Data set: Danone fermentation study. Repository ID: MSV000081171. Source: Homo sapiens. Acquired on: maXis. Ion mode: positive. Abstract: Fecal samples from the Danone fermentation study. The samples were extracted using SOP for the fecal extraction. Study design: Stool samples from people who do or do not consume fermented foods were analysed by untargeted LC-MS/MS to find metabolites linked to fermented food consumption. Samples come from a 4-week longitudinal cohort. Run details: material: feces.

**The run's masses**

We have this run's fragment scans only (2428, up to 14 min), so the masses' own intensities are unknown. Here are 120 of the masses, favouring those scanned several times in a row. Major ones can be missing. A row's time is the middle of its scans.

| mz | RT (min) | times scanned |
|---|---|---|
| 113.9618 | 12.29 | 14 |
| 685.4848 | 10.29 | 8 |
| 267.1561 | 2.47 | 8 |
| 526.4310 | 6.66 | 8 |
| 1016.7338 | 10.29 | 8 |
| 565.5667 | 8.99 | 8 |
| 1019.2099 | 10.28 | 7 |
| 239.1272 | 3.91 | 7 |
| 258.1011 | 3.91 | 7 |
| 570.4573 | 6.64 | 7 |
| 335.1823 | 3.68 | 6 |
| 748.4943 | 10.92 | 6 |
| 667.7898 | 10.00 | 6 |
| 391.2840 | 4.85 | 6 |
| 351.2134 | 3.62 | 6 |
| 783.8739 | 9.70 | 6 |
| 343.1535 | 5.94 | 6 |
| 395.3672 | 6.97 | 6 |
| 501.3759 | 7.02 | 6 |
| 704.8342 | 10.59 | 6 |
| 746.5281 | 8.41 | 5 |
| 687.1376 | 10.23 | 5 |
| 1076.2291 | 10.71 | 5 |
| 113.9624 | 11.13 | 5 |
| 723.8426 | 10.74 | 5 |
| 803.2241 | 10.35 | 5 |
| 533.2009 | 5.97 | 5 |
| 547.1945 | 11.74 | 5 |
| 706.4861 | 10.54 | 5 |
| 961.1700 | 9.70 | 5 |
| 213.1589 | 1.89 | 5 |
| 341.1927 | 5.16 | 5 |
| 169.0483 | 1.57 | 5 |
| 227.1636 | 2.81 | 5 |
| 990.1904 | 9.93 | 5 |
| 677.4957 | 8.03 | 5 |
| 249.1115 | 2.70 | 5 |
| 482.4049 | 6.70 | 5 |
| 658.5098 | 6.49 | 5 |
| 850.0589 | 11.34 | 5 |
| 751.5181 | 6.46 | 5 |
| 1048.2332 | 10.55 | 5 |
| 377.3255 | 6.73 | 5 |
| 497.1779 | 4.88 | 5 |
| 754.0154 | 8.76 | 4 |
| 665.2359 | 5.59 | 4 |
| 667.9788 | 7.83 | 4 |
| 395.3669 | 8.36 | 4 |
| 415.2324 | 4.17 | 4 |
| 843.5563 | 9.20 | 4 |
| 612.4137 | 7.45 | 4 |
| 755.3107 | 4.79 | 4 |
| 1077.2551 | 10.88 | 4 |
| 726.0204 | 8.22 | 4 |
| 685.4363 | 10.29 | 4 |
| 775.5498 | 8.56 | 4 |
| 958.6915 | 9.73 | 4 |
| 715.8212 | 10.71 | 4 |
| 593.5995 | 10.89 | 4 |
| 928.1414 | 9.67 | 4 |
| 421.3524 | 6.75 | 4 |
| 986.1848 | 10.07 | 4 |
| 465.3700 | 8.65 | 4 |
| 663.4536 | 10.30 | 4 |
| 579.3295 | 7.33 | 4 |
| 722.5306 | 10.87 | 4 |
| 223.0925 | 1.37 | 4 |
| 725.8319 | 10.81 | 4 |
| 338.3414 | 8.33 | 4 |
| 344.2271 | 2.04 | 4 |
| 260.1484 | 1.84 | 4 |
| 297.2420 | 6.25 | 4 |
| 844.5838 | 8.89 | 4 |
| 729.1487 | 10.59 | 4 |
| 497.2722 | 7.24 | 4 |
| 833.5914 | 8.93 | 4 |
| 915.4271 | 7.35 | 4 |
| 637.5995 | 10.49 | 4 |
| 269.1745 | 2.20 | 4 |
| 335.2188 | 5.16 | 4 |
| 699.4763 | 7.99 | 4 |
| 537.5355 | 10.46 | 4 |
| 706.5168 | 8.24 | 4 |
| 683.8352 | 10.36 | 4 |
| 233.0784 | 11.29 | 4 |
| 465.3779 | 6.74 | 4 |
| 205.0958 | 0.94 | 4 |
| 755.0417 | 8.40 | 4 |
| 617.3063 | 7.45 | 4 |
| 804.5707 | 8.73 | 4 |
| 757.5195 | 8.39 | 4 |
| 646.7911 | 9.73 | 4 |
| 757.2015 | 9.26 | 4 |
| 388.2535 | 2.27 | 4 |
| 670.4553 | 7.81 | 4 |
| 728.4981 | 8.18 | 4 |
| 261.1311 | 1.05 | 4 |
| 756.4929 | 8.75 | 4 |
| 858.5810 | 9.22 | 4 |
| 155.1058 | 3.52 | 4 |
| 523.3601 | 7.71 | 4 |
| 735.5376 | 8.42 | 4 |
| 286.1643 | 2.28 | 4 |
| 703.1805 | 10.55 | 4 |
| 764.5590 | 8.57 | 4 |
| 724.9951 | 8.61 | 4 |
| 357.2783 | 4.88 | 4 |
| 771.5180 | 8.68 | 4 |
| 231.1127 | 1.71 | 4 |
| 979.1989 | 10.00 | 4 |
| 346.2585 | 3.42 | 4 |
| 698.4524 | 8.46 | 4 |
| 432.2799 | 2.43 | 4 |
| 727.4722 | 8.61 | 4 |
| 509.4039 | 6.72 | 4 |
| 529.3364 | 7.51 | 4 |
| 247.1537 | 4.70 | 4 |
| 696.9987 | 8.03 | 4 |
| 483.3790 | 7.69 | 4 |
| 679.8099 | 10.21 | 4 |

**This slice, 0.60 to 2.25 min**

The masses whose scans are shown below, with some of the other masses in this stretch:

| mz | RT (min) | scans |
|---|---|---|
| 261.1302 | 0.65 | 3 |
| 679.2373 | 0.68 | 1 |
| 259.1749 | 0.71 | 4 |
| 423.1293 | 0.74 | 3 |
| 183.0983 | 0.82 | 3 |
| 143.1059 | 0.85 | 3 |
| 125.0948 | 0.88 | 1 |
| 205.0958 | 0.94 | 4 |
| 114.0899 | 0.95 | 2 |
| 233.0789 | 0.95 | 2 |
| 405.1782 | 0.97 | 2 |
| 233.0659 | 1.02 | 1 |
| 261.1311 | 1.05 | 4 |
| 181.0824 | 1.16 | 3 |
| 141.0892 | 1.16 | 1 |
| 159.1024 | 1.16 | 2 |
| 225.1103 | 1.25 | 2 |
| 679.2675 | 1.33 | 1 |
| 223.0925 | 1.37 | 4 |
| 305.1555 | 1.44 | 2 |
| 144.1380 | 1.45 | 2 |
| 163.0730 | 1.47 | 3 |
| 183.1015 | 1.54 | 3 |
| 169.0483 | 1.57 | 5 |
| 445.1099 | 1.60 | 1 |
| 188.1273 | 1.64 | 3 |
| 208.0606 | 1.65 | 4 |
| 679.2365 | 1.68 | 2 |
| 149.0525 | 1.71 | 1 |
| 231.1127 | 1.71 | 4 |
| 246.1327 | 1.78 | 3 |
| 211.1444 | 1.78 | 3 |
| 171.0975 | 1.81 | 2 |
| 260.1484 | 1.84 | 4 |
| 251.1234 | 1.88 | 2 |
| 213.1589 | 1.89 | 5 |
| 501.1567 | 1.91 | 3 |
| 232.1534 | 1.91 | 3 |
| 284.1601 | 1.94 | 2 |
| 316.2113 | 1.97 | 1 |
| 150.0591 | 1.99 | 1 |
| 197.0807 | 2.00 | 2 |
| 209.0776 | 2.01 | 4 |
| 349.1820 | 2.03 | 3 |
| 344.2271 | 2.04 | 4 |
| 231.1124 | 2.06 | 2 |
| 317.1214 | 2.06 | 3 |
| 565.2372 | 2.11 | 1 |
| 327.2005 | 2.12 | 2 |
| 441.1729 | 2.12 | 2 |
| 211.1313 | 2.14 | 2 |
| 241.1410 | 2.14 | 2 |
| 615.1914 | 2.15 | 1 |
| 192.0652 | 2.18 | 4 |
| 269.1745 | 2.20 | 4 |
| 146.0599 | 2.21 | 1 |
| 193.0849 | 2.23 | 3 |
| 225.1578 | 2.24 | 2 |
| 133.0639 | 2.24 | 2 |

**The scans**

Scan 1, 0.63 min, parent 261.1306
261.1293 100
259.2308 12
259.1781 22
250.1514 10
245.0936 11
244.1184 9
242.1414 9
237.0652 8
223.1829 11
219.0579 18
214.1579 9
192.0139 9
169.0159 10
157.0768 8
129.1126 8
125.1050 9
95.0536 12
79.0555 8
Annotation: By mass alone: 129.1126 C5H13N4+.

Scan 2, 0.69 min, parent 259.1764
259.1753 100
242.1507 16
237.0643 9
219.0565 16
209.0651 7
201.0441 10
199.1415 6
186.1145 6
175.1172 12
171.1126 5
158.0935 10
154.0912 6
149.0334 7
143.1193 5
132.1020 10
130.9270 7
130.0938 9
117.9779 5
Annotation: Ion formula probably C11H23N4O3+. A better scan would help confirm this.

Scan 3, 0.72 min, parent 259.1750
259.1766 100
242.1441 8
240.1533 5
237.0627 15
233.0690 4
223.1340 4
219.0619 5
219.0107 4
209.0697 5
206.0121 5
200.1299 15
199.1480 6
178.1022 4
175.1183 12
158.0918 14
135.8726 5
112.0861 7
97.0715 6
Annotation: Ion formula probably C11H23N4O3+. A better scan would help confirm this.

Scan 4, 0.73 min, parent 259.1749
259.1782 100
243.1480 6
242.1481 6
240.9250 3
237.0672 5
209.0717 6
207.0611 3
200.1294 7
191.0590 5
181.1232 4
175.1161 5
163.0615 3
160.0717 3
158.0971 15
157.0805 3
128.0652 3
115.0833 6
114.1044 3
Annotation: Mass differences fit NH3 to 242.1481.

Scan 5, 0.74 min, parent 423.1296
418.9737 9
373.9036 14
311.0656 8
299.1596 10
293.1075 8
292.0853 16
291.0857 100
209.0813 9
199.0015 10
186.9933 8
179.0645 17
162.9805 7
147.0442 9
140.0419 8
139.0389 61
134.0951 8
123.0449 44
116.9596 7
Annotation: [M+H]+ of C20H22O10; a weak lead is Oc1ccc(C2Oc3cc(OC4OCC(O)C(O)C4O)cc(O)c3CC2O)cc1O or something close to it. Likely class: Flavonoids.
Chance of each structure for C20H22O10 [M+H]+:
  Oc1ccc(C2Oc3cc(OC4OCC(O)C(O)C4O)cc(O)c3CC2O)cc1O 0.15
  OCC1OC(Oc2cc(O)c3c(c2)OC(c2ccc(O)c(O)c2)C(O)C3)C(O)C1O 0.06
  not listed 0.79
Fragment ions:
  m/z 139.0389 C7H7O3+
  m/z 147.0442 C9H7O2+
  m/z 291.0857 C15H15O6+

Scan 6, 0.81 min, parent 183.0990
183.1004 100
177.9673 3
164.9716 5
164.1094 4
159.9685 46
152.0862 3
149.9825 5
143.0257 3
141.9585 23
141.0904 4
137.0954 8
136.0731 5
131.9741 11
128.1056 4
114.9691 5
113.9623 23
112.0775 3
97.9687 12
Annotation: Reads as inorganic or metal-containing ion.

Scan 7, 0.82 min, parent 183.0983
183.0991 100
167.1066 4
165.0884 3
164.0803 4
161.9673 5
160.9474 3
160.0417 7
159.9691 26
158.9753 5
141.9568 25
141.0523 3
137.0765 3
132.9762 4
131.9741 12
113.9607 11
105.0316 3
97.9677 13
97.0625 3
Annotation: Reads as inorganic or metal-containing ion.

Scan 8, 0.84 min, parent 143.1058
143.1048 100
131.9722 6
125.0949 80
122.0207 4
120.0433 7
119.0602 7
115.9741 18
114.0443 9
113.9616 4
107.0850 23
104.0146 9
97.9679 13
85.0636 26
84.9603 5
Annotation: Composition C8H15O2+; not identified further. A better scan would help confirm this.
Chance of each structure for C8H14O2 [M+H]+:
  gamma-Octanolactone, CCCCC1CCC(=O)O1 0.11
  4-butyloxolan-2-one, CCCCC1COC(=O)C1 0.04
  1-(5-methyloxolan-2-yl)prop-2-en-1-ol, C=CC(O)C1CCC(C)O1 0.03
  not listed 0.82
Fragment ions:
  m/z 85.0636 C5H9O+ (loss of C3H6O)
  m/z 107.0850 C8H11+ (loss of 2 H2O)
  m/z 125.0949 C8H13O+ (loss of H2O)
  m/z 143.1048 C8H15O2+ precursor

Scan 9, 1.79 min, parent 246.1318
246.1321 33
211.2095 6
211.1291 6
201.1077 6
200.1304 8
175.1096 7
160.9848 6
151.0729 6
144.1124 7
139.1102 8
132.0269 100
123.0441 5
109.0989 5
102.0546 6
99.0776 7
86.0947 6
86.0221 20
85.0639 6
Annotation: Ion formula probably C11H20NO5+. A better scan would help confirm this. Some main peaks are unassigned, so the spectrum may be mixed.

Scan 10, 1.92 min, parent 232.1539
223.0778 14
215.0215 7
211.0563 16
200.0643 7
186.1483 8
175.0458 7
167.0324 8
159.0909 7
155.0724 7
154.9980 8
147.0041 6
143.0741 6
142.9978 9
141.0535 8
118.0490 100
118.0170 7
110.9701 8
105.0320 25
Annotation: Composition C11H22NO4+; not identified further.
Fragment ions:
  m/z 105.0320 C7H5O+
  m/z 118.0490 C4H8NO3+
  m/z 186.1483 C10H20NO2+ (loss of CH2O2)

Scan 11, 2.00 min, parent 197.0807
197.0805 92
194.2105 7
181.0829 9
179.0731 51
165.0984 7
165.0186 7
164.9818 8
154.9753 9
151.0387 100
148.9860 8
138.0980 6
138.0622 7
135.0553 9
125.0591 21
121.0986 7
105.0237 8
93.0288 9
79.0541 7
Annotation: Ion C10H13O4+, likely [M+H]+ of C10H12O4; structure open.
Fragment ions:
  m/z 79.0541 C6H7+
  m/z 125.0591 C7H9O2+ (loss of C3H4O2)
  m/z 151.0387 C8H7O3+ (loss of C2H6O)
  m/z 197.0805 C10H13O4+ precursor

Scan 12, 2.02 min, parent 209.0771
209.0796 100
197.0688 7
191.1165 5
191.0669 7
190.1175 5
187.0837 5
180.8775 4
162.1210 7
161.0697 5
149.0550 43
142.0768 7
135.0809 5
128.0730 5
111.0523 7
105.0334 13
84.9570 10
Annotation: Mass differences fit H2O to 191.0669, C2H4O2 to 149.0550.

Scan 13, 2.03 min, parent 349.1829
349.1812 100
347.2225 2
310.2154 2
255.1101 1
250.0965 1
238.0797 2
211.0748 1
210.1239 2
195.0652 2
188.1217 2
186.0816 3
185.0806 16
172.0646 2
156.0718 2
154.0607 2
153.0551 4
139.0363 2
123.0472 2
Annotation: [M+Na]+ of C14H30O8; probably heptaethylene glycol, OCCOCCOCCOCCOCCOCCOCCO or a near isomer. This ion alone may not settle the call.
Fragment ions:
  m/z 185.0806 C9H13O4+
  m/z 210.1239 C12H18O3+•
  m/z 349.1812 C14H30NaO8+ precursor

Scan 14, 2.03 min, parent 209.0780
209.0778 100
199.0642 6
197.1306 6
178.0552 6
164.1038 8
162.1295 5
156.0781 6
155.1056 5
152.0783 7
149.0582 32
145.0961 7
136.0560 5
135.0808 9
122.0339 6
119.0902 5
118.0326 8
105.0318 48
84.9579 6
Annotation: Ion formula probably C9H14NaO4+. A better scan would help confirm this.

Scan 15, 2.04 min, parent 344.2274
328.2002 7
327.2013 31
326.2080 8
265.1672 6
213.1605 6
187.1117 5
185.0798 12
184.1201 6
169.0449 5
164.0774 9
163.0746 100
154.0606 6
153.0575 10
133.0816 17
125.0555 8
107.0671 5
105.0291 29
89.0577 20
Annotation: Elutes with scan 13, and the two masses fit one molecule, C14H30O8, as [M+Na]+ there and [M+NH4]+ here. [M+NH4]+ of C14H30O8; best candidate, uncertain: heptaethylene glycol, OCCOCCOCCOCCOCCOCCOCCO. A better scan would help confirm this.
Chance of each structure for C14H30O8 [M+NH4]+:
  heptaethylene glycol, OCCOCCOCCOCCOCCOCCOCCO 0.52
  not listed 0.48
Fragment ions:
  m/z 163.0746 C10H11O2+
  m/z 185.0798 C9H13O4+
  m/z 187.1117 C13H15O+
  m/z 327.2013 C14H31O8+ (loss of NH3)

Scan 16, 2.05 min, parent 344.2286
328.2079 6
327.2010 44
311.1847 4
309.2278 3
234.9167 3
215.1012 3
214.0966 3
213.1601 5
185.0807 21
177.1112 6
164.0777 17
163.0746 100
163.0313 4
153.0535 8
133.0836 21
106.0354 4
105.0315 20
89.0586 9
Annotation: Elutes with scan 13, and the two masses fit one molecule, C14H30O8, as [M+Na]+ there and [M+NH4]+ here. [M+NH4]+ of C14H30O8; best candidate, uncertain: heptaethylene glycol, OCCOCCOCCOCCOCCOCCOCCO. A better scan would help confirm this.
Chance of each structure for C14H30O8 [M+NH4]+:
  heptaethylene glycol, OCCOCCOCCOCCOCCOCCOCCO 0.52
  not listed 0.48
Fragment ions:
  m/z 89.0586 C4H9O2+
  m/z 153.0535 C8H9O3+
  m/z 163.0746 C10H11O2+
  m/z 177.1112 C8H17O4+
  m/z 185.0807 C9H13O4+
  m/z 327.2010 C14H31O8+ (loss of NH3)

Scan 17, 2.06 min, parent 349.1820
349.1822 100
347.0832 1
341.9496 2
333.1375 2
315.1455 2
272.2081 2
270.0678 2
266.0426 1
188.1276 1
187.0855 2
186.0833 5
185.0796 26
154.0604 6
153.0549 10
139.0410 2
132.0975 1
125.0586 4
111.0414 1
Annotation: [M+Na]+ of C14H30O8; best candidate, uncertain: heptaethylene glycol, OCCOCCOCCOCCOCCOCCOCCO. This ion alone may not settle the call.
Fragment ions:
  m/z 111.0414 C4H8NaO2+
  m/z 125.0586 C7H9O2+
  m/z 185.0796 C9H13O4+
  m/z 349.1822 C14H30NaO8+ precursor

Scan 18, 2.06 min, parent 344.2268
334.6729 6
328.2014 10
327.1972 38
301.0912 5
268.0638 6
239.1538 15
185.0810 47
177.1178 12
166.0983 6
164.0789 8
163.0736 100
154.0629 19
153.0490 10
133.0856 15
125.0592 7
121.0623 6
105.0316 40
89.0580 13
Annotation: Comes out with scan 13, and the two masses fit one molecule, C14H30O8, as [M+Na]+ there and [M+NH4]+ here. The ion is then C14H34NO8+.

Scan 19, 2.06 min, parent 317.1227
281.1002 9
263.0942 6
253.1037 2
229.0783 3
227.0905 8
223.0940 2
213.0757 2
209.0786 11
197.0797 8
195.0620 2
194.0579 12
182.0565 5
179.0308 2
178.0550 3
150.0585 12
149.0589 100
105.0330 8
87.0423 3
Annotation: Ion C14H21O8+, likely [M+H]+ of C14H20O8; structure open.
Fragment ions:
  m/z 105.0330 C7H5O+
  m/z 149.0589 C9H9O2+
  m/z 197.0797 C10H13O4+
  m/z 209.0786 C11H13O4+
  m/z 227.0905 C11H15O5+ (loss of C3H6O3)
  m/z 281.1002 C14H17O6+ (loss of 2 H2O)

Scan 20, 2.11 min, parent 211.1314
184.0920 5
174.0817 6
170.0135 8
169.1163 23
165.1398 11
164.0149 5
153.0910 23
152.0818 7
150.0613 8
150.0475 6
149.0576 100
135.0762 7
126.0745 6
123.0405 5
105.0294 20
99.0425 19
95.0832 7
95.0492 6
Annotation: Composition C12H19O3+; not identified further. A better scan would help confirm this. Some main peaks are unassigned, so the spectrum may be mixed.

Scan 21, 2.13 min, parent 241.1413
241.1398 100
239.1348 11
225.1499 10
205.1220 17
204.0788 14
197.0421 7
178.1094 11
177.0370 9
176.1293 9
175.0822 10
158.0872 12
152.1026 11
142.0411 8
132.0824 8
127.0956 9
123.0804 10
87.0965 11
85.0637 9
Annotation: Ion formula probably C11H22NaO4+. A better scan would help confirm this.

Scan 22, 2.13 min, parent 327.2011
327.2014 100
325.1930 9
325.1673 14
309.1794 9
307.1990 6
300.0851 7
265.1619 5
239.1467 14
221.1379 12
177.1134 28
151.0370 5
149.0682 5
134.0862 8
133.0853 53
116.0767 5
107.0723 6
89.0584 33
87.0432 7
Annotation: [M+H]+ of C14H30O8; best candidate, uncertain: heptaethylene glycol, OCCOCCOCCOCCOCCOCCOCCO. Likely class: Organooxygen compounds.
Chance of each structure for C14H30O8 [M+H]+:
  heptaethylene glycol, OCCOCCOCCOCCOCCOCCOCCO 0.58
  not listed 0.42
Fragment ions:
  m/z 87.0432 C4H7O2+
  m/z 89.0584 C4H9O2+
  m/z 133.0853 C6H13O3+
  m/z 221.1379 C10H21O5+
  m/z 239.1467 C10H23O6+ (loss of C4H8O2)
  m/z 265.1619 C12H25O6+ (loss of C2H6O2)
  m/z 327.2014 C14H31O8+ precursor

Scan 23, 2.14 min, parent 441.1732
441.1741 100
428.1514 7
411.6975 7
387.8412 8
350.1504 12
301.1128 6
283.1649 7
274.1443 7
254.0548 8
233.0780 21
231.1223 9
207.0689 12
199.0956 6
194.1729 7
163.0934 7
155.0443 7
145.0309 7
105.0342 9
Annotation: By mass alone: 155.0443 C6H7N2O3+.

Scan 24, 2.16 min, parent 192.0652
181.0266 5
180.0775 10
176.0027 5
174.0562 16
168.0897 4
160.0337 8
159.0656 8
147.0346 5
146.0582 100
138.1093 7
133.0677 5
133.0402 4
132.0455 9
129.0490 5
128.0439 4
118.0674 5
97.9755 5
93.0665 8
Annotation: Composition C10H10NO3+; not identified further. A better scan would help confirm this.

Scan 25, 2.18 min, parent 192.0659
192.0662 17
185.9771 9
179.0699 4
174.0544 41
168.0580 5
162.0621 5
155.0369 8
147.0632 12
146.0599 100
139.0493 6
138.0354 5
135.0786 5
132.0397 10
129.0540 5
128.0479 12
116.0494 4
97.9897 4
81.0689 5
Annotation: [M+H]+ of C10H9NO3; best candidate, uncertain: (2-oxo-2,3-dihydro-1H-indol-3-yl)acetic acid, O=C(O)CC1C(O)=Nc2ccccc21. A better scan would help confirm this.
Chance of each structure for C10H9NO3 [M+H]+:
  (2-oxo-2,3-dihydro-1H-indol-3-yl)acetic acid, O=C(O)CC1C(O)=Nc2ccccc21 0.57
  5-hydroxyindole-3-acetic acid, O=C(O)Cc1c[nH]c2ccc(O)cc12 0.04
  not listed 0.39
Fragment ions:
  m/z 128.0479 C9H6N+ (loss of CH2O2 + H2O)
  m/z 146.0599 C9H8NO+ (loss of CH2O2)
  m/z 174.0544 C10H8NO2+ (loss of H2O)
  m/z 192.0662 C10H10NO3+ precursor

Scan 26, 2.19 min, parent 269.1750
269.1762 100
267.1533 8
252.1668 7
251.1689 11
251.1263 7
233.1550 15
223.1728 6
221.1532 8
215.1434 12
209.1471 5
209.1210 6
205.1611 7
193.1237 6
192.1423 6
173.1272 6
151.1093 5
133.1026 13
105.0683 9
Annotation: Mass differences fit 3 H2O to 215.1434.

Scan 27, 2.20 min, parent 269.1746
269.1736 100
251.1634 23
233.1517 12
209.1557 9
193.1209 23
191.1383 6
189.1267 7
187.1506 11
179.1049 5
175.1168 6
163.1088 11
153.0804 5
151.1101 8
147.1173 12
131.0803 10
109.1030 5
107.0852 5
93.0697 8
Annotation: Composition C15H25O4+; not identified further.

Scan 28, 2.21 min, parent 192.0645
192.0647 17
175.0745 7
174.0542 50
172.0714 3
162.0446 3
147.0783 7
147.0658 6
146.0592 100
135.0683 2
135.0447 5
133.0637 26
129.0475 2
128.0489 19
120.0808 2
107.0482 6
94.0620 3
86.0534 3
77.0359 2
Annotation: [M+H]+ of C10H9NO3, probably (2-oxo-2,3-dihydro-1H-indol-3-yl)acetic acid, O=C(O)CC1C(O)=Nc2ccccc21. Likely class: Indoles and derivatives.
Chance of each structure for C10H9NO3 [M+H]+:
  (2-oxo-2,3-dihydro-1H-indol-3-yl)acetic acid, O=C(O)CC1C(O)=Nc2ccccc21 0.75
  4-hydroxy-1,2-dihydroquinoline-2-carboxylic acid, O=C(O)C1C=C(O)c2ccccc2N1 0.03
  not listed 0.22
Fragment ions:
  m/z 107.0482 C7H7O+ (loss of C3H3NO2)
  m/z 128.0489 C9H6N+ (loss of CH2O2 + H2O)
  m/z 133.0637 C9H9O+ (loss of CHNO2)
  m/z 146.0592 C9H8NO+ (loss of CH2O2)
  m/z 174.0542 C10H8NO2+ (loss of H2O)
  m/z 192.0647 C10H10NO3+ precursor

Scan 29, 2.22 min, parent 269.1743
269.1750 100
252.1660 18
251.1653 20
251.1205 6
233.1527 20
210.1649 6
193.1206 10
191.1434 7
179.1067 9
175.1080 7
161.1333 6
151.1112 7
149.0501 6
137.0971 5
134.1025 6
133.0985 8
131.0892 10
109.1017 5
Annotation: Composition C15H25O4+; not identified further.

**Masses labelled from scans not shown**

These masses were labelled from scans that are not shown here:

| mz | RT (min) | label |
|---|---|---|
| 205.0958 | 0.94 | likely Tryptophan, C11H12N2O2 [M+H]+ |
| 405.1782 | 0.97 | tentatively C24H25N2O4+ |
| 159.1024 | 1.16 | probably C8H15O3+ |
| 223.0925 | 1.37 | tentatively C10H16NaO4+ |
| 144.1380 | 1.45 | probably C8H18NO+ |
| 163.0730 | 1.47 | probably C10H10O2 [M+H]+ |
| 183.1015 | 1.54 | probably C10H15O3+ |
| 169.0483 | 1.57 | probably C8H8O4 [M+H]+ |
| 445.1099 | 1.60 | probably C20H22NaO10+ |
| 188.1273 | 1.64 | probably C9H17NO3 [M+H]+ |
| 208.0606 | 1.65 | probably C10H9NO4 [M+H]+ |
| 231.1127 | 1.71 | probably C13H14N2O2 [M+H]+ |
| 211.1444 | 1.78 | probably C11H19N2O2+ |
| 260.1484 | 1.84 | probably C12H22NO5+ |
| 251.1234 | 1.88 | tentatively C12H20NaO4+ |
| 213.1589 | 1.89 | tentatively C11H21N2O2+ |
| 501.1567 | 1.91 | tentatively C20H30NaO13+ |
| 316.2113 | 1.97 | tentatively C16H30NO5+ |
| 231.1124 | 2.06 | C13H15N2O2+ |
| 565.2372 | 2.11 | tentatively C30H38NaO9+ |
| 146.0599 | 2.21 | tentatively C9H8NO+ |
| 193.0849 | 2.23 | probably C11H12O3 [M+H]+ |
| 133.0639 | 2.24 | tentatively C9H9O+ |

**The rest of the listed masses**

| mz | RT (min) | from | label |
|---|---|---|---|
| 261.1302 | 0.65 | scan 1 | unlabelled |
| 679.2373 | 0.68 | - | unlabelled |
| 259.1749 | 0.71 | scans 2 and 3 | tentatively C11H23N4O3+ |
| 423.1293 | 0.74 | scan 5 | tentatively Oc1ccc(C2Oc3cc(OC4OCC(O)C(O)C4O)cc(O)c3CC2O)cc1O or an isomer, C20H22O10 [M+H]+ |
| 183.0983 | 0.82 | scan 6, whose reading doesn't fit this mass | unlabelled |
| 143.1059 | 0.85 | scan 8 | probably C8H15O2+ |
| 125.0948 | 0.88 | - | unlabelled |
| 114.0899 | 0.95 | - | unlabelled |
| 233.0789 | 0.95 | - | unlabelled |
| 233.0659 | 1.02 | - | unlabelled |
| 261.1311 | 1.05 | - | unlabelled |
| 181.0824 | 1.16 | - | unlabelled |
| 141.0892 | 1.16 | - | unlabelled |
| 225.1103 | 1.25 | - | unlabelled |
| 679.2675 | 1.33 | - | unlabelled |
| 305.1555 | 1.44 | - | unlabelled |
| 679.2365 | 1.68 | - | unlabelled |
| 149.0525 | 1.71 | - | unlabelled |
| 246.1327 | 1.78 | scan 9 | tentatively C11H20NO5+ (the spectrum may be mixed) |
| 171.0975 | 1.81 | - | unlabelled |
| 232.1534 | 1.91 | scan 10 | C11H22NO4+ |
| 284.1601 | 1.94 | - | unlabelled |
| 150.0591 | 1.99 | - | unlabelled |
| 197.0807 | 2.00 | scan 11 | probably C10H12O4 [M+H]+ |
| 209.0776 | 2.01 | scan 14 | tentatively C9H14NaO4+ |
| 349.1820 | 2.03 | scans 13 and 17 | likely heptaethylene glycol or an isomer, C14H30O8 [M+Na]+, usually a lab contaminant |
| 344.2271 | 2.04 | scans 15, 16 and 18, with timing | probably [M+NH4]+ of the molecule that gives 349.1820 (likely heptaethylene glycol or an isomer), usually a lab contaminant |
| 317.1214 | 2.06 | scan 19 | probably C14H20O8 [M+H]+ |
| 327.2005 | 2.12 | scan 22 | tentatively heptaethylene glycol, C14H30O8 [M+H]+, usually a lab contaminant |
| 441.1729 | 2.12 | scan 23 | unlabelled |
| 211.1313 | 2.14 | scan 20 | probably C12H19O3+ (the spectrum may be mixed) |
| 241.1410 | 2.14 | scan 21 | tentatively C11H22NaO4+ |
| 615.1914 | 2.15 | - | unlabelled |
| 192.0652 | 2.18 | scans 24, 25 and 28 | likely (2-oxo-2,3-dihydro-1H-indol-3-yl)acetic acid, C10H9NO3 [M+H]+ |
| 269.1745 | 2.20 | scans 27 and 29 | probably C15H25O4+ |
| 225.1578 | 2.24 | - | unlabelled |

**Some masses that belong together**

- At 2.03 min, 2 masses probably come from one molecule, likely heptaethylene glycol or an isomer (C14H30O8), usually a lab contaminant: 349.1820 [M+Na]+ and 344.2271 [M+NH4]+.